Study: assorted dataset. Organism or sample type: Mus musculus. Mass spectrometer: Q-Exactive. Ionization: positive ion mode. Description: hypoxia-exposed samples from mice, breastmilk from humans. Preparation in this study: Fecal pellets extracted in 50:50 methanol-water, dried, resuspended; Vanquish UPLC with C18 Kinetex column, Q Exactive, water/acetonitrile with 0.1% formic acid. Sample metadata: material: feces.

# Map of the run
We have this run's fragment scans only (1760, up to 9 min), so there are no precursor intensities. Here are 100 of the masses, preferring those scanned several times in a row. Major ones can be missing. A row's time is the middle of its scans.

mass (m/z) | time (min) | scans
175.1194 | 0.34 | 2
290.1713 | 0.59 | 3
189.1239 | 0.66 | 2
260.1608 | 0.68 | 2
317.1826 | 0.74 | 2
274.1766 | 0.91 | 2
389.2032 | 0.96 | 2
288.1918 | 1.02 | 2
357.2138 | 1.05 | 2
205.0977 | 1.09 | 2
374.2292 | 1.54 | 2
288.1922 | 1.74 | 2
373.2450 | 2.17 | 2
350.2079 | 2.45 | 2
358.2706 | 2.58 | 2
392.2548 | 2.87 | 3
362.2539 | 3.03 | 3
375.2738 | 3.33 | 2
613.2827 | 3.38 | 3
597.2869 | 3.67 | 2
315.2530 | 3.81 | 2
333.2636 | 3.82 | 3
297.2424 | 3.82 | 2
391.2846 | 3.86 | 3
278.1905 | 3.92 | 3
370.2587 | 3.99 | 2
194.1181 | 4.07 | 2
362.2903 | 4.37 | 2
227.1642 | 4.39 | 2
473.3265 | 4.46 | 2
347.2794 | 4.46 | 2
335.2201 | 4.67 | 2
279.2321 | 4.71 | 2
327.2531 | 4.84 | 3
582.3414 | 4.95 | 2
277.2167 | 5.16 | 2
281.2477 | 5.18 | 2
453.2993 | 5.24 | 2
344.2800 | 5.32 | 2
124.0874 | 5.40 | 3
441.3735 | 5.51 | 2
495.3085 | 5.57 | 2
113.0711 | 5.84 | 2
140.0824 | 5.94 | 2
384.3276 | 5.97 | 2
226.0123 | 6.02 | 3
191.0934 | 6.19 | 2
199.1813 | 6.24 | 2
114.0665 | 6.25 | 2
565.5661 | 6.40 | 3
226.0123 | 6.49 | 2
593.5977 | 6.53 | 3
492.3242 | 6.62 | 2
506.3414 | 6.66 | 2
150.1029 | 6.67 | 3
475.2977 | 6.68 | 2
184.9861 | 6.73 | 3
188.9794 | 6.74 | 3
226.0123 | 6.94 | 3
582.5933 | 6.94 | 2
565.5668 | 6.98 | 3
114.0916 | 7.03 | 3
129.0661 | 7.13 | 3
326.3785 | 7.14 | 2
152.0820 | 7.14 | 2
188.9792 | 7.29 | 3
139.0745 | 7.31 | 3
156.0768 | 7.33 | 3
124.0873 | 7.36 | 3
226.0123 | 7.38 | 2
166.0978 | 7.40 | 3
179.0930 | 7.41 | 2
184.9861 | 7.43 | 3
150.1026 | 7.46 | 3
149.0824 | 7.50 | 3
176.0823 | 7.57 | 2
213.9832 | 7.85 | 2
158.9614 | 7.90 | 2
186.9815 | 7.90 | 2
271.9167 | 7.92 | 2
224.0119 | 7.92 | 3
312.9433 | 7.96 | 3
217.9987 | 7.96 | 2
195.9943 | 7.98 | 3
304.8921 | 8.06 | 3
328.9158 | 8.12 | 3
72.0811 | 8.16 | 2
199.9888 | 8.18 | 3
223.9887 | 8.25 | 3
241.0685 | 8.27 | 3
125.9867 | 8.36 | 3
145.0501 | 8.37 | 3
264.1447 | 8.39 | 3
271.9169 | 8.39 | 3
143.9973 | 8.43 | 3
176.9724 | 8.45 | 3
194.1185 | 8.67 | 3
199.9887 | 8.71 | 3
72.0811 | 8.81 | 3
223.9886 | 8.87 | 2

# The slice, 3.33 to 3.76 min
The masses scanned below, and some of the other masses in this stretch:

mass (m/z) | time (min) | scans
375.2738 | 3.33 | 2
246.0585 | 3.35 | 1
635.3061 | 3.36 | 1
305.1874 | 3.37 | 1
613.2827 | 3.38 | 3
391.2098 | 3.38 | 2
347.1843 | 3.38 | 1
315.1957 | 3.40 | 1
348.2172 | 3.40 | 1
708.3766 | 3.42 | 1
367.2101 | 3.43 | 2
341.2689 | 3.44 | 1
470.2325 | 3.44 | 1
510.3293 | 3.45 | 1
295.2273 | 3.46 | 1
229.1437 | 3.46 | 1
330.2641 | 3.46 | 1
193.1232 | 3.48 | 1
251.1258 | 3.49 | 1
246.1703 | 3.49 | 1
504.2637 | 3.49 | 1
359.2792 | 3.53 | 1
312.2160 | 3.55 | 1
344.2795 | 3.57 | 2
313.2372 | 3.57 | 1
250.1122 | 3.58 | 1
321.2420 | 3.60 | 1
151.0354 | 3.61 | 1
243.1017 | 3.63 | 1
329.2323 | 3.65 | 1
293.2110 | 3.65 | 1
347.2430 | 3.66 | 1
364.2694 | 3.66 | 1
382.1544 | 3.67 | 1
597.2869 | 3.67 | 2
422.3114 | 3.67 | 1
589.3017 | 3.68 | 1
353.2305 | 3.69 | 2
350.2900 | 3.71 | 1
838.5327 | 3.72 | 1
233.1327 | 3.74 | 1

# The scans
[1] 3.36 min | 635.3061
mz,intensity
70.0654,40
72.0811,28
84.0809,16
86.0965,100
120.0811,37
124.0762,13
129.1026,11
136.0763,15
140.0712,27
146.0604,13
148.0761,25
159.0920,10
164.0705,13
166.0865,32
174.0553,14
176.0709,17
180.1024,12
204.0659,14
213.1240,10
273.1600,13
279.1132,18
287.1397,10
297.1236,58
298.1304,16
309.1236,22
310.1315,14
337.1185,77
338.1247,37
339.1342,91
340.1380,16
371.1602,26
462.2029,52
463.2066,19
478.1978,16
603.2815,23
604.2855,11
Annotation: Likely formula C34H42N4O8 ([M+H]+, ion C34H43N4O8+). Class: Tetrapyrroles and derivatives.
Fragment ions: 70.0654: C4H8N+ | 72.0811: C4H10N+ | 84.0809: C5H10N+ | 86.0965: C5H12N+ | 120.0811: C8H10N+ | 124.0762: C7H10NO+ | 129.1026: C6H13N2O+ | 136.0763: C8H10NO+ | 140.0712: C7H10NO2+ | 146.0604: C9H8NO+ | 148.0761: C9H10NO+ | 159.0920: C10H11N2+ | 164.0705: C9H10NO2+ | 166.0865: C9H12NO2+ | 174.0553: C10H8NO2+ | 176.0709: C10H10NO2+ | 180.1024: C10H14NO2+ | 204.0659: C11H10NO3+ | 213.1240: C10H17N2O3+ | 273.1600: C16H21N2O2+ | 279.1132: C17H15N2O2+ | 287.1397: C16H19N2O3+ | 297.1236: C17H17N2O3+ | 309.1236: C18H17N2O3+ | 310.1315: C18H18N2O3+• | 337.1185: C19H17N2O4+ | 339.1342: C19H19N2O4+ | 371.1602: C20H23N2O5+ | 462.2029: C26H28N3O5+ | 478.1978: C26H28N3O6+ | 603.2815: C33H39N4O7+
Ranked candidates for C34H42N4O8 [M+H]+: CCC1=C(C)C(Cc2[nH]c(C3c4[nH]c(CC5NC(=O)C(C)=C5CCO)c(C)c4C(=O)C3C(=O)OC)c(CCC(=O)O)c2C)NC1=O (in silico) (0.12) | other (0.88)

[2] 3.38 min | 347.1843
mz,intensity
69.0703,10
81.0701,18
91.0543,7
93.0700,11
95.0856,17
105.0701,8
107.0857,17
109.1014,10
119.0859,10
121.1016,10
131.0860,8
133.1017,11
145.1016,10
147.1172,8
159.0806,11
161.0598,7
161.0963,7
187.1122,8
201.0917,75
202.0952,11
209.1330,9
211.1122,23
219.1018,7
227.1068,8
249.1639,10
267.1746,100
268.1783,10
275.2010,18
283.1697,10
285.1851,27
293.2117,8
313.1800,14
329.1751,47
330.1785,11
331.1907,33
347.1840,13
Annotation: Composition C20H27O5+; not identified further.
Fragment ions: 69.0703: C5H9+ | 81.0701: C6H9+ | 91.0543: C7H7+ | 93.0700: C7H9+ | 95.0856: C7H11+ | 105.0701: C8H9+ | 107.0857: C8H11+ | 109.1014: C8H13+ | 119.0859: C9H11+ | 121.1016: C9H13+ | 131.0860: C10H11+ | 133.1017: C10H13+ | 145.1016: C11H13+ | 147.1172: C11H15+ | 159.0806: C11H11O+ | 161.0598: C10H9O2+ | 161.0963: C11H13O+ | 187.1122: C13H15O+ | 201.0917: C13H13O2+ | 209.1330: C16H17+ | 211.1122: C15H15O+ | 219.1018: C13H15O3+ | 227.1068: C15H15O2+ | 249.1639: C19H21+ | 267.1746: C19H23O+ | 275.2010: C18H27O2+ | 283.1697: C19H23O2+ | 285.1851: C19H25O2+ | 329.1751: C20H25O4+ | 347.1840: C20H27O5+ (precursor)

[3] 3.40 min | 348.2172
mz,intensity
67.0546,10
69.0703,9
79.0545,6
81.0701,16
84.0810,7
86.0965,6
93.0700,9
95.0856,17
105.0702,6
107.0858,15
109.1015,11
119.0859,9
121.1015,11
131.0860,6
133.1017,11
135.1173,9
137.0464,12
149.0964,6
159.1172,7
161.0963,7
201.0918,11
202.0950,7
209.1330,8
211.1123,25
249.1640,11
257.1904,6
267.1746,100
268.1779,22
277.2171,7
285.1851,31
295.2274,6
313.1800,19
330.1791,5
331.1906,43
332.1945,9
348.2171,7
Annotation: Composition C20H30NO4+; not identified further.
Fragment ions: 67.0546: C5H7+ | 69.0703: C5H9+ | 79.0545: C6H7+ | 81.0701: C6H9+ | 93.0700: C7H9+ | 95.0856: C7H11+ | 105.0702: C8H9+ | 107.0858: C8H11+ | 109.1015: C8H13+ | 119.0859: C9H11+ | 121.1015: C9H13+ | 131.0860: C10H11+ | 133.1017: C10H13+ | 135.1173: C10H15+ | 149.0964: C10H13O+ | 159.1172: C12H15+ | 161.0963: C11H13O+ | 201.0918: C13H13O2+ | 249.1640: C19H21+ | 257.1904: C18H25O+ | 267.1746: C19H23O+ | 277.2171: C18H29O2+ | 285.1851: C19H25O2+ | 313.1800: C20H25O3+ | 331.1906: C20H27O4+ | 348.2171: C20H30NO4+ (precursor)

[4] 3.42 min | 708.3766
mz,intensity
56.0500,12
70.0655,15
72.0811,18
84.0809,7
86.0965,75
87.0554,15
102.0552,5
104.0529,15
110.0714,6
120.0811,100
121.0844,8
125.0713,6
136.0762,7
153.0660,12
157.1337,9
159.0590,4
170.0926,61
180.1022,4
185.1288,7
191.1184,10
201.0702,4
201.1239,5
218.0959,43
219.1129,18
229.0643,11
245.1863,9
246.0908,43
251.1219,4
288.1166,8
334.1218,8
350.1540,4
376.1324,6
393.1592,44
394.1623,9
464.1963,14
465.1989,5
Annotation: Small ions: 170.0926 C7H12N3O2+, 157.1337 C8H17N2O+, 153.0660 C7H9N2O2+, 136.0762 C8H10NO+, 125.0713 C6H9N2O+, 120.0811 C8H10N+, 110.0714 C5H8N3+, 102.0552 C4H8NO2+, 87.0554 C3H7N2O+, 86.0965 C5H12N+, 84.0809 C5H10N+, 72.0811 C4H10N+, 70.0655 C4H8N+, 56.0500 C3H6N+. Possible markers: 120.0811 (phenylalanine immonium), 86.0965 (leucine or isoleucine immonium), 70.0655 (proline immonium). Formula: undetermined. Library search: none.

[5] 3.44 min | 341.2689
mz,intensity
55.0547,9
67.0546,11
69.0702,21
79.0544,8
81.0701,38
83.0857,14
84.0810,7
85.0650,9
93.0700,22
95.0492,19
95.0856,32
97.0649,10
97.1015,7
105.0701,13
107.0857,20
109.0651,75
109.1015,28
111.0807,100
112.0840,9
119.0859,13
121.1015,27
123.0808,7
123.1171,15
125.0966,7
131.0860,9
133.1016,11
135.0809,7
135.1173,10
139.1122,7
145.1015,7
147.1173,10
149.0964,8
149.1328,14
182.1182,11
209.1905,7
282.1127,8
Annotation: Composition C20H37O4+; not identified further.
Fragment ions: 55.0547: C4H7+ | 67.0546: C5H7+ | 69.0702: C5H9+ | 79.0544: C6H7+ | 81.0701: C6H9+ | 83.0857: C6H11+ | 85.0650: C5H9O+ | 93.0700: C7H9+ | 95.0492: C6H7O+ | 95.0856: C7H11+ | 97.0649: C6H9O+ | 97.1015: C7H13+ | 105.0701: C8H9+ | 107.0857: C8H11+ | 109.0651: C7H9O+ | 109.1015: C8H13+ | 111.0807: C7H11O+ | 119.0859: C9H11+ | 121.1015: C9H13+ | 123.0808: C8H11O+ | 123.1171: C9H15+ | 125.0966: C8H13O+ | 131.0860: C10H11+ | 133.1016: C10H13+ | 135.0809: C9H11O+ | 135.1173: C10H15+ | 139.1122: C9H15O+ | 145.1015: C11H13+ | 147.1173: C11H15+ | 149.0964: C10H13O+ | 149.1328: C11H17+ | 209.1905: C14H25O+

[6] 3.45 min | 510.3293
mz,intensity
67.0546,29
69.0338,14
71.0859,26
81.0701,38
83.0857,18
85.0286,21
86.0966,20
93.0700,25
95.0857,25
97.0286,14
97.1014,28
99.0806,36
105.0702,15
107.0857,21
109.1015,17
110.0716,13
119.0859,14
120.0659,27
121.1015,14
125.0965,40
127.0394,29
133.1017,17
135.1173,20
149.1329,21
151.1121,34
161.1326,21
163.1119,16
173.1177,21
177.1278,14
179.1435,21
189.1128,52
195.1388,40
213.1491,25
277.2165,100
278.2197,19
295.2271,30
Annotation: Composition C24H48NO10+; not identified further.
Fragment ions: 67.0546: C5H7+ | 69.0338: C4H5O+ | 71.0859: C5H11+ | 81.0701: C6H9+ | 83.0857: C6H11+ | 85.0286: C4H5O2+ | 93.0700: C7H9+ | 95.0857: C7H11+ | 97.0286: C5H5O2+ | 97.1014: C7H13+ | 99.0806: C6H11O+ | 105.0702: C8H9+ | 107.0857: C8H11+ | 109.1015: C8H13+ | 119.0859: C9H11+ | 121.1015: C9H13+ | 125.0965: C8H13O+ | 127.0394: C6H7O3+ | 133.1017: C10H13+ | 135.1173: C10H15+ | 149.1329: C11H17+ | 151.1121: C10H15O+ | 161.1326: C12H17+ | 163.1119: C11H15O+ | 173.1177: C9H17O3+ | 177.1278: C12H17O+ | 179.1435: C12H19O+ | 189.1128: C9H17O4+ | 195.1388: C12H19O2+ | 213.1491: C12H21O3+ | 277.2165: C18H29O2+

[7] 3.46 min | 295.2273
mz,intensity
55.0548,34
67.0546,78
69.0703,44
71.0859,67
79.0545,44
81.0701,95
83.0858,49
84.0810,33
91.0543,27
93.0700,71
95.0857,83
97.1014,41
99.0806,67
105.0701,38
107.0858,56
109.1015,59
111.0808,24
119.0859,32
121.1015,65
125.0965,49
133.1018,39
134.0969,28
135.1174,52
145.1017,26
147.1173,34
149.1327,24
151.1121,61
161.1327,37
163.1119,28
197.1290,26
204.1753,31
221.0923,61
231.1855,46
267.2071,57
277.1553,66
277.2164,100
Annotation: Losses from the precursor: H2O to 277.2164. Small ions: 163.1119 C11H15O+, 161.1327 C12H17+, 151.1121 C10H15O+, 149.1327 C11H17+, 147.1173 C11H15+, 135.1174 C10H15+, 133.1018 C10H13+, 125.0965 C8H13O+, 121.1015 C9H13+, 119.0859 C9H11+, 111.0808 C7H11O+, 109.1015 C8H13+, 107.0858 C8H11+, 105.0701 C8H9+, 99.0806 C6H11O+, 97.1014 C7H13+, 95.0857 C7H11+, 93.0700 C7H9+, 91.0543 C7H7+, 84.0810 C5H10N+, 83.0858 C6H11+, 81.0701 C6H9+, 79.0545 C6H7+, 71.0859 C5H11+, 69.0703 C5H9+, 67.0546 C5H7+, 55.0548 C4H7+. Possible markers: 91.0543 (benzyl or tropylium), 84.0810 (lysine or pipecolate immonium). Formula: undetermined. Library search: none.

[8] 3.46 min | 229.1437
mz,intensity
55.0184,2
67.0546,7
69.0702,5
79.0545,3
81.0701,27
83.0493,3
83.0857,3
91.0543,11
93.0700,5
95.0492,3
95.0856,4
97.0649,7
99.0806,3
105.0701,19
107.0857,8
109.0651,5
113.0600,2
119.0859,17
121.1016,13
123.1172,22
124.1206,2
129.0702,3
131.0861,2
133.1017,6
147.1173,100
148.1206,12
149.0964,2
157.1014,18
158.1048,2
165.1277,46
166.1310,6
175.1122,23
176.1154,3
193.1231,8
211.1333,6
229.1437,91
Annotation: [M+H]+ of C12H20O4. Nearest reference: FA 12:2;O2; the fit is partial. Class: fatty acid.
Fragment ions: 55.0184: C3H3O+ | 67.0546: C5H7+ | 69.0702: C5H9+ | 79.0545: C6H7+ | 81.0701: C6H9+ | 83.0493: C5H7O+ | 83.0857: C6H11+ | 91.0543: C7H7+ | 93.0700: C7H9+ | 95.0492: C6H7O+ | 95.0856: C7H11+ | 97.0649: C6H9O+ | 99.0806: C6H11O+ | 105.0701: C8H9+ | 107.0857: C8H11+ | 109.0651: C7H9O+ | 113.0600: C6H9O2+ | 119.0859: C9H11+ | 121.1016: C9H13+ | 123.1172: C9H15+ | 129.0702: C10H9+ | 133.1017: C10H13+ | 147.1173: C11H15+ | 157.1014: C12H13+ | 165.1277: C11H17O+ | 175.1122: C12H15O+ | 193.1231: C12H17O2+ | 229.1437: C12H21O4+ (precursor)

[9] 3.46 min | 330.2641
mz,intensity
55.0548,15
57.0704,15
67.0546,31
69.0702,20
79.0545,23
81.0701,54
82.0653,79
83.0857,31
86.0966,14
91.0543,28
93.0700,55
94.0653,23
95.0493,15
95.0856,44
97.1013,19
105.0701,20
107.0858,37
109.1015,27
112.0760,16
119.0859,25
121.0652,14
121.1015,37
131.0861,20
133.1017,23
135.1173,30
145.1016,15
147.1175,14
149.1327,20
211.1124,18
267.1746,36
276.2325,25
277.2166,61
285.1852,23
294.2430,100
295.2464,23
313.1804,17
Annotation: Likely formula C18H35NO4 ([M+H]+, ion C18H36NO4+).
Fragment ions: 55.0548: C4H7+ | 57.0704: C4H9+ | 67.0546: C5H7+ | 69.0702: C5H9+ | 79.0545: C6H7+ | 81.0701: C6H9+ | 82.0653: C5H8N+ | 83.0857: C6H11+ | 86.0966: C5H12N+ | 91.0543: C7H7+ | 93.0700: C7H9+ | 94.0653: C6H8N+ | 95.0493: C6H7O+ | 95.0856: C7H11+ | 97.1013: C7H13+ | 105.0701: C8H9+ | 107.0858: C8H11+ | 109.1015: C8H13+ | 112.0760: C6H10NO+ | 119.0859: C9H11+ | 121.0652: C8H9O+ | 121.1015: C9H13+ | 131.0861: C10H11+ | 133.1017: C10H13+ | 135.1173: C10H15+ | 145.1016: C11H13+ | 147.1175: C11H15+ | 149.1327: C11H17+ | 276.2325: C18H30NO+ | 277.2166: C18H29O2+ | 294.2430: C18H32NO2+

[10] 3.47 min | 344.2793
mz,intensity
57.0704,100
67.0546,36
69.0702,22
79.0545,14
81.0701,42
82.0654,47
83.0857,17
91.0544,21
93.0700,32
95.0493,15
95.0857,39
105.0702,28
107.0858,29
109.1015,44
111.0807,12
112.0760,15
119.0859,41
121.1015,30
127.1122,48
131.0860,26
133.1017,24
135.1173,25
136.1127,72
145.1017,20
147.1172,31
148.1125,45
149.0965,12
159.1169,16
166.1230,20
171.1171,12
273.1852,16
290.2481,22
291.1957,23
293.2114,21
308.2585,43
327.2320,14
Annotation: Composition C19H38NO4+; not identified further. A better scan would help confirm this.
Fragment ions: 57.0704: C4H9+ | 67.0546: C5H7+ | 69.0702: C5H9+ | 79.0545: C6H7+ | 81.0701: C6H9+ | 83.0857: C6H11+ | 91.0544: C7H7+ | 93.0700: C7H9+ | 95.0493: C6H7O+ | 95.0857: C7H11+ | 105.0702: C8H9+ | 107.0858: C8H11+ | 109.1015: C8H13+ | 111.0807: C7H11O+ | 119.0859: C9H11+ | 121.1015: C9H13+ | 127.1122: C8H15O+ | 131.0860: C10H11+ | 133.1017: C10H13+ | 135.1173: C10H15+ | 145.1017: C11H13+ | 147.1172: C11H15+ | 149.0965: C10H13O+ | 159.1169: C12H15+ | 166.1230: C10H16NO+ | 171.1171: C13H15+ | 290.2481: C19H32NO+ | 308.2585: C19H34NO2+

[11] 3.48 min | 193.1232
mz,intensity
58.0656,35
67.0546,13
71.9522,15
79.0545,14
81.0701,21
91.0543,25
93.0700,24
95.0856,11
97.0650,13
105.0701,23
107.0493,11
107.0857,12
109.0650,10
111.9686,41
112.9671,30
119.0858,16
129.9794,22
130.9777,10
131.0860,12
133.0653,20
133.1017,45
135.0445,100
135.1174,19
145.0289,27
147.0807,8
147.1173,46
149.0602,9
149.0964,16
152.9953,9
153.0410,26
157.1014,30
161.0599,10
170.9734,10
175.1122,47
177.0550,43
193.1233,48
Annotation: Elutes with scan 8, and together they fit one molecule, C12H20O4, as [M+H]+ there and [M+H-2H2O]+ here. The ion is then C12H17O2+.
Fragment ions: 67.0546: C5H7+ | 79.0545: C6H7+ | 81.0701: C6H9+ | 91.0543: C7H7+ | 93.0700: C7H9+ | 95.0856: C7H11+ | 97.0650: C6H9O+ | 105.0701: C8H9+ | 107.0493: C7H7O+ | 107.0857: C8H11+ | 109.0650: C7H9O+ | 119.0858: C9H11+ | 131.0860: C10H11+ | 133.0653: C9H9O+ | 133.1017: C10H13+ | 135.0445: C8H7O2+ | 135.1174: C10H15+ | 147.0807: C10H11O+ | 147.1173: C11H15+ | 149.0602: C9H9O2+ | 149.0964: C10H13O+ | 157.1014: C12H13+ | 175.1122: C12H15O+ | 193.1233: C12H17O2+ (precursor)

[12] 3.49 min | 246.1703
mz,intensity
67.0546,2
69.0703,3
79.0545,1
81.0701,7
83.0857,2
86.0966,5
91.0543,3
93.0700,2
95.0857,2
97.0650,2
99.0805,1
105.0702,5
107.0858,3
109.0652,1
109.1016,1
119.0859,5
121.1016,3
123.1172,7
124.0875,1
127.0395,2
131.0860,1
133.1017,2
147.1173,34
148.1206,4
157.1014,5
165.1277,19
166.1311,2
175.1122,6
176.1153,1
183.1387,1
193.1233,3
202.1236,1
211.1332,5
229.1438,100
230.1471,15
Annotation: Elutes with scan 8, and the two masses fit one molecule, C12H20O4, as [M+H]+ there and [M+NH4]+ here. So this ion is probably C12H24NO4+.
Fragment ions: 81.0701: C6H9+ | 105.0702: C8H9+ | 119.0859: C9H11+ | 123.1172: C9H15+ | 147.1173: C11H15+ | 157.1014: C12H13+ | 165.1277: C11H17O+ | 175.1122: C12H15O+ | 211.1332: C12H19O3+ | 229.1438: C12H21O4+

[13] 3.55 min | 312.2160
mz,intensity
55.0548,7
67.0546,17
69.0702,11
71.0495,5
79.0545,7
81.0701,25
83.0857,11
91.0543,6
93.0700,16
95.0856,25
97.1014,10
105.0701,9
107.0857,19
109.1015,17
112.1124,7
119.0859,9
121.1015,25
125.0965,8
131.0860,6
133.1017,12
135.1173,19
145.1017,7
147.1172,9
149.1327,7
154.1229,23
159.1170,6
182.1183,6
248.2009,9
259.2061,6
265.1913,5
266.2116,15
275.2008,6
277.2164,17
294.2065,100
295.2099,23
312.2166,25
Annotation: Best ion formula, uncertain: C17H30NO4+.
Fragment ions: 55.0548: C4H7+ | 67.0546: C5H7+ | 69.0702: C5H9+ | 71.0495: C4H7O+ | 79.0545: C6H7+ | 81.0701: C6H9+ | 83.0857: C6H11+ | 91.0543: C7H7+ | 93.0700: C7H9+ | 95.0856: C7H11+ | 97.1014: C7H13+ | 105.0701: C8H9+ | 107.0857: C8H11+ | 109.1015: C8H13+ | 112.1124: C7H14N+ | 119.0859: C9H11+ | 121.1015: C9H13+ | 125.0965: C8H13O+ | 131.0860: C10H11+ | 133.1017: C10H13+ | 135.1173: C10H15+ | 145.1017: C11H13+ | 147.1172: C11H15+ | 149.1327: C11H17+ | 154.1229: C9H16NO+ | 159.1170: C12H15+ | 182.1183: C10H16NO2+ | 248.2009: C16H26NO+ | 266.2116: C16H28NO2+ | 294.2065: C17H28NO3+ | 312.2166: C17H30NO4+ (precursor)

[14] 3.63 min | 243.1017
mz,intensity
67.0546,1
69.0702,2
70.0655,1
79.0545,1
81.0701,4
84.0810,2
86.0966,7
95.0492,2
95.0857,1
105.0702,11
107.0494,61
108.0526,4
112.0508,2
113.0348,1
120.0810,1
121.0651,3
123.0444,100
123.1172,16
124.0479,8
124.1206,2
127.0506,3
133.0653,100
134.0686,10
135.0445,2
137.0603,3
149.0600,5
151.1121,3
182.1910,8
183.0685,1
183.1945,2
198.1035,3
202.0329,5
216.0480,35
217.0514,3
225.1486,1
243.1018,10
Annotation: C15H14O3, seen as [M+H]+. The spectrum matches Equol, Oc1ccc(C2COc3cc(O)ccc3C2)cc1 (MSI level 2). Class: Isoflavonoids.
Fragment ions: 79.0545: C6H7+ | 81.0701: C6H9+ | 95.0492: C6H7O+ from *c1ccc(O)cc1 | 105.0702: C8H9+ | 107.0494: C7H7O+ hydroxybenzyl | 121.0651: C8H9O+ | 123.0444: C7H7O2+ | 133.0653: C9H9O+ | 135.0445: C8H7O2+ | 137.0603: C8H9O2+ | 149.0600: C9H9O2+ from *C1COc2cc(O)ccc2C1 | 243.1018: C15H15O3+ (precursor)

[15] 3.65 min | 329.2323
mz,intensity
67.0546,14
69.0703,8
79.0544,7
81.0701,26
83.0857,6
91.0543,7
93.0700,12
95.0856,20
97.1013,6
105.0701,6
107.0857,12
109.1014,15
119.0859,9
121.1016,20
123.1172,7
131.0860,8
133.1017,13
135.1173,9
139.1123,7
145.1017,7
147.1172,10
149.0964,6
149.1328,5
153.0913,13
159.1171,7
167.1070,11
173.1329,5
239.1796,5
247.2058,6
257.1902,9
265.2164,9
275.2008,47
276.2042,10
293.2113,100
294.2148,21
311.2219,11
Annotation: Composition C18H33O5+; not identified further. Class: Fatty Acyls.
Fragment ions: 67.0546: C5H7+ | 69.0703: C5H9+ | 79.0544: C6H7+ | 81.0701: C6H9+ | 83.0857: C6H11+ | 91.0543: C7H7+ | 93.0700: C7H9+ | 95.0856: C7H11+ | 97.1013: C7H13+ | 105.0701: C8H9+ | 107.0857: C8H11+ | 109.1014: C8H13+ | 119.0859: C9H11+ | 121.1016: C9H13+ | 123.1172: C9H15+ | 131.0860: C10H11+ | 133.1017: C10H13+ | 135.1173: C10H15+ | 139.1123: C9H15O+ | 145.1017: C11H13+ | 147.1172: C11H15+ | 149.0964: C10H13O+ | 149.1328: C11H17+ | 153.0913: C9H13O2+ | 159.1171: C12H15+ | 167.1070: C10H15O2+ | 173.1329: C13H17+ | 239.1796: C18H23+ | 247.2058: C17H27O+ | 257.1902: C18H25O+ | 265.2164: C17H29O2+ | 275.2008: C18H27O2+ | 293.2113: C18H29O3+ | 311.2219: C18H31O4+

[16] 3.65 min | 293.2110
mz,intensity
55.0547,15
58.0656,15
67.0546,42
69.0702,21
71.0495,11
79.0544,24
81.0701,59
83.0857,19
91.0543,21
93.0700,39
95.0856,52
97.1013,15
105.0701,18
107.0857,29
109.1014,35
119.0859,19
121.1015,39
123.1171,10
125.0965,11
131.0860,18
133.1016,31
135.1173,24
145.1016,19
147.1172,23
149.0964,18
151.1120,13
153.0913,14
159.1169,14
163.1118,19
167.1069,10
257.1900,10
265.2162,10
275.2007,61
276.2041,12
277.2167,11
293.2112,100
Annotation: Composition C18H29O3+; not identified further. Class: Fatty Acyls.
Fragment ions: 55.0547: C4H7+ | 67.0546: C5H7+ | 69.0702: C5H9+ | 71.0495: C4H7O+ | 79.0544: C6H7+ | 81.0701: C6H9+ | 83.0857: C6H11+ | 91.0543: C7H7+ | 93.0700: C7H9+ | 95.0856: C7H11+ | 97.1013: C7H13+ | 105.0701: C8H9+ | 107.0857: C8H11+ | 109.1014: C8H13+ | 119.0859: C9H11+ | 121.1015: C9H13+ | 123.1171: C9H15+ | 125.0965: C8H13O+ | 131.0860: C10H11+ | 133.1016: C10H13+ | 135.1173: C10H15+ | 145.1016: C11H13+ | 147.1172: C11H15+ | 149.0964: C10H13O+ | 151.1120: C10H15O+ | 153.0913: C9H13O2+ | 159.1169: C12H15+ | 163.1118: C11H15O+ | 167.1069: C10H15O2+ | 257.1900: C18H25O+ | 265.2162: C17H29O2+ | 275.2007: C18H27O2+ | 293.2112: C18H29O3+ (precursor)

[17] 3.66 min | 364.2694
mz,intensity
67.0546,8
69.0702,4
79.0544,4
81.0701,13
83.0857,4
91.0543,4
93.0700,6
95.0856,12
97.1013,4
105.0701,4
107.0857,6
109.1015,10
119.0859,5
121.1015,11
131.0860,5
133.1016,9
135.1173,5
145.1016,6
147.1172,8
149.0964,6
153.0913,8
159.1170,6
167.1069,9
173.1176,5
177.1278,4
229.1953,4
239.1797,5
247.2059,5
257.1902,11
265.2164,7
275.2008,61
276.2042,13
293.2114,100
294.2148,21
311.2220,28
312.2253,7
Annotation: Likely formula C18H34O6 ([M+NH4]+, ion C18H38NO6+). Class: Fatty Acyls.
Fragment ions: 67.0546: C5H7+ | 81.0701: C6H9+ | 83.0857: C6H11+ | 93.0700: C7H9+ | 95.0856: C7H11+ | 107.0857: C8H11+ | 109.1015: C8H13+ | 119.0859: C9H11+ | 121.1015: C9H13+ | 131.0860: C10H11+ | 133.1016: C10H13+ | 135.1173: C10H15+ | 145.1016: C11H13+ | 147.1172: C11H15+ | 149.0964: C10H13O+ | 153.0913: C9H13O2+ | 159.1170: C12H15+ | 167.1069: C10H15O2+ | 173.1176: C9H17O3+ | 247.2059: C17H27O+ | 265.2164: C17H29O2+ | 275.2008: C18H27O2+ | 293.2114: C18H29O3+ | 311.2220: C18H31O4+
Ranked candidates for C18H34O6 [M+NH4]+: Phloionic acid, O=C(O)CCCCCCCC(O)C(O)CCCCCCCC(=O)O (0.46) | other (0.54)

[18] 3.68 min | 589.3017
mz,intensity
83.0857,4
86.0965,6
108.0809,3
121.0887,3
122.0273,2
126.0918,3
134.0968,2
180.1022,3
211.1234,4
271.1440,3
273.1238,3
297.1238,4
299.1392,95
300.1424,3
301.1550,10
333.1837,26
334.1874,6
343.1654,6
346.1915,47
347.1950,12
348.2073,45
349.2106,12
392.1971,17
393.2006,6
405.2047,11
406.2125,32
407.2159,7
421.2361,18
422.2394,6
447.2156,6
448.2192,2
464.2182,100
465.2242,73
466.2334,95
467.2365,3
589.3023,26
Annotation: Likely formula C33H40N4O6 ([M+H]+, ion C33H41N4O6+). Class: Tetrapyrroles and derivatives.
Fragment ions: 86.0965: C5H12N+ | 297.1238: C17H17N2O3+ | 299.1392: C17H19N2O3+ | 301.1550: C17H21N2O3+ | 333.1837: C21H23N3O+• | 343.1654: C19H23N2O4+ | 346.1915: C22H24N3O+ | 348.2073: C22H26N3O+ | 392.1971: C23H26N3O3+ | 405.2047: C24H27N3O3+• | 406.2125: C24H28N3O3+ | 421.2361: C25H31N3O3+• | 464.2182: C26H30N3O5+ | 466.2334: C26H32N3O5+ | 589.3023: C33H41N4O6+ (precursor)

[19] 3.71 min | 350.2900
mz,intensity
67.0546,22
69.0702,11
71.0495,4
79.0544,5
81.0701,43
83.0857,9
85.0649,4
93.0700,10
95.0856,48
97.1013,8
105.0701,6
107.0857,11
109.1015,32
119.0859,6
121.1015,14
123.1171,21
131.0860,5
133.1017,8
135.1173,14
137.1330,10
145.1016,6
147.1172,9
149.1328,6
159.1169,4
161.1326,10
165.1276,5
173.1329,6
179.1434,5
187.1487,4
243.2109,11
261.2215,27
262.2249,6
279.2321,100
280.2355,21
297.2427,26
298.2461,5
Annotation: Likely formula C18H36O5 ([M+NH4]+, ion C18H40NO5+). Class: Fatty Acyls.
Fragment ions: 67.0546: C5H7+ | 69.0702: C5H9+ | 71.0495: C4H7O+ | 79.0544: C6H7+ | 81.0701: C6H9+ | 83.0857: C6H11+ | 85.0649: C5H9O+ | 93.0700: C7H9+ | 95.0856: C7H11+ | 97.1013: C7H13+ | 105.0701: C8H9+ | 107.0857: C8H11+ | 109.1015: C8H13+ | 119.0859: C9H11+ | 121.1015: C9H13+ | 123.1171: C9H15+ | 131.0860: C10H11+ | 133.1017: C10H13+ | 135.1173: C10H15+ | 137.1330: C10H17+ | 145.1016: C11H13+ | 147.1172: C11H15+ | 149.1328: C11H17+ | 159.1169: C12H15+ | 161.1326: C12H17+ | 165.1276: C11H17O+ | 173.1329: C13H17+ | 179.1434: C12H19O+ | 187.1487: C14H19+ | 261.2215: C18H29O+ | 279.2321: C18H31O2+ | 297.2427: C18H33O3+
Ranked candidates for C18H36O5 [M+NH4]+: Isophloionolic acid, O=C(O)CCCCCCCC(O)C(O)CCCCCCCCO (0.19) | other (0.81)

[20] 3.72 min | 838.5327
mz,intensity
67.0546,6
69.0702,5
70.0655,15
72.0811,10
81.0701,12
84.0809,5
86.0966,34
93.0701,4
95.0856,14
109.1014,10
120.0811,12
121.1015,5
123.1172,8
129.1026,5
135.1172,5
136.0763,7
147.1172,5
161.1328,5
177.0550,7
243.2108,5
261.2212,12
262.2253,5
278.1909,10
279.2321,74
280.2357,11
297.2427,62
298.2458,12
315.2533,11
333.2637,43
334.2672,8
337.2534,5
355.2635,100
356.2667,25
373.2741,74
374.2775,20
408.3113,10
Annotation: Small ions: 161.1328 C12H17+, 147.1172 C11H15+, 136.0763 C8H10NO+, 129.1026 C6H13N2O+, 123.1172 C9H15+, 121.1015 C9H13+, 120.0811 C8H10N+, 109.1014 C8H13+, 95.0856 C7H11+, 86.0966 C5H12N+, 81.0701 C6H9+, 72.0811 C4H10N+, 70.0655 C4H8N+, 69.0702 C5H9+, 67.0546 C5H7+. Possible markers: 86.0966 (leucine or isoleucine immonium). Formula: undetermined. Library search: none.

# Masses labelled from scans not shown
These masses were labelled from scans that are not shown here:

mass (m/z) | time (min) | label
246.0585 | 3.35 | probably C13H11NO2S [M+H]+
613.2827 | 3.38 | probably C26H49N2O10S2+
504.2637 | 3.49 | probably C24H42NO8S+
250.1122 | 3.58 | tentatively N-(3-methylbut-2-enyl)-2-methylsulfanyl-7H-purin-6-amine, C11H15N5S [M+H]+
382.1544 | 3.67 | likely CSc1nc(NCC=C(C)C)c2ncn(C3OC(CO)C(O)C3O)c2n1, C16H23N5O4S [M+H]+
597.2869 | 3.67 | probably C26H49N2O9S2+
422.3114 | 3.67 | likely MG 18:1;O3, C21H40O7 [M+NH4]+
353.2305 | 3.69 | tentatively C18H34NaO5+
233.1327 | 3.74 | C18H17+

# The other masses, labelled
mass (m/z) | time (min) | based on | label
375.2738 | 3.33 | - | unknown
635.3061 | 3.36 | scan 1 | probably C34H42N4O8 [M+H]+
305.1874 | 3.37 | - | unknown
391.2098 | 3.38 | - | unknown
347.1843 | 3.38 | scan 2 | C20H27O5+
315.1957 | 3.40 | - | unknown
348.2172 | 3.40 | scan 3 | C20H30NO4+
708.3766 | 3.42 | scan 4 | unknown
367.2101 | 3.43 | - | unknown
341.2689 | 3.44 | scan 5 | C20H37O4+
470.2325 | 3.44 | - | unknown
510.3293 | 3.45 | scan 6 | C24H48NO10+
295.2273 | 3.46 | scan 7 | unknown
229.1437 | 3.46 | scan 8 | tentatively FA 12:2;O2 or an isomer, C12H20O4 [M+H]+
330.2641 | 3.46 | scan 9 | probably C18H35NO4 [M+H]+
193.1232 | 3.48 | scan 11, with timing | probably [M+H-2H2O]+ of the molecule that gives 229.1437 (tentatively FA 12:2;O2 or an isomer)
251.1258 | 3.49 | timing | probably [M+Na]+ of the molecule that gives 229.1437 (tentatively FA 12:2;O2 or an isomer)
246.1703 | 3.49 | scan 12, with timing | probably [M+NH4]+ of the molecule that gives 229.1437 (tentatively FA 12:2;O2 or an isomer)
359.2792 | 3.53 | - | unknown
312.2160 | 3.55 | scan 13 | tentatively C17H30NO4+
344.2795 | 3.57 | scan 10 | probably C19H38NO4+
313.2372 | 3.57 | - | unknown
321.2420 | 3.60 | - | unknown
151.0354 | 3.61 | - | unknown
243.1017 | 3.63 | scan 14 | putatively Equol, C15H14O3 [M+H]+
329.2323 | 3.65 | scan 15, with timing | probably [M+H-H2O]+ of the molecule that gives 364.2694 (C18H34O6)
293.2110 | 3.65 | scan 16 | C18H29O3+
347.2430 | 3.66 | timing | probably [M+H]+ of the molecule that gives 364.2694 (C18H34O6)
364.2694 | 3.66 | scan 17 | probably C18H34O6 [M+NH4]+
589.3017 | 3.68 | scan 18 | probably C33H40N4O6 [M+H]+
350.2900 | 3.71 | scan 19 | probably C18H36O5 [M+NH4]+
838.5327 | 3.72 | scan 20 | unknown

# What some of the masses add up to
- At 3.46 min, 4 masses probably come from one molecule, tentatively FA 12:2;O2 or an isomer (C12H20O4): 229.1437 [M+H]+, 251.1258 [M+Na]+, 246.1703 [M+NH4]+ and 193.1232 [M+H-2H2O]+.
- At 3.66 min, 3 masses probably come from one molecule, C18H34O6: 364.2694 [M+NH4]+, 347.2430 [M+H]+ and 329.2323 [M+H-H2O]+.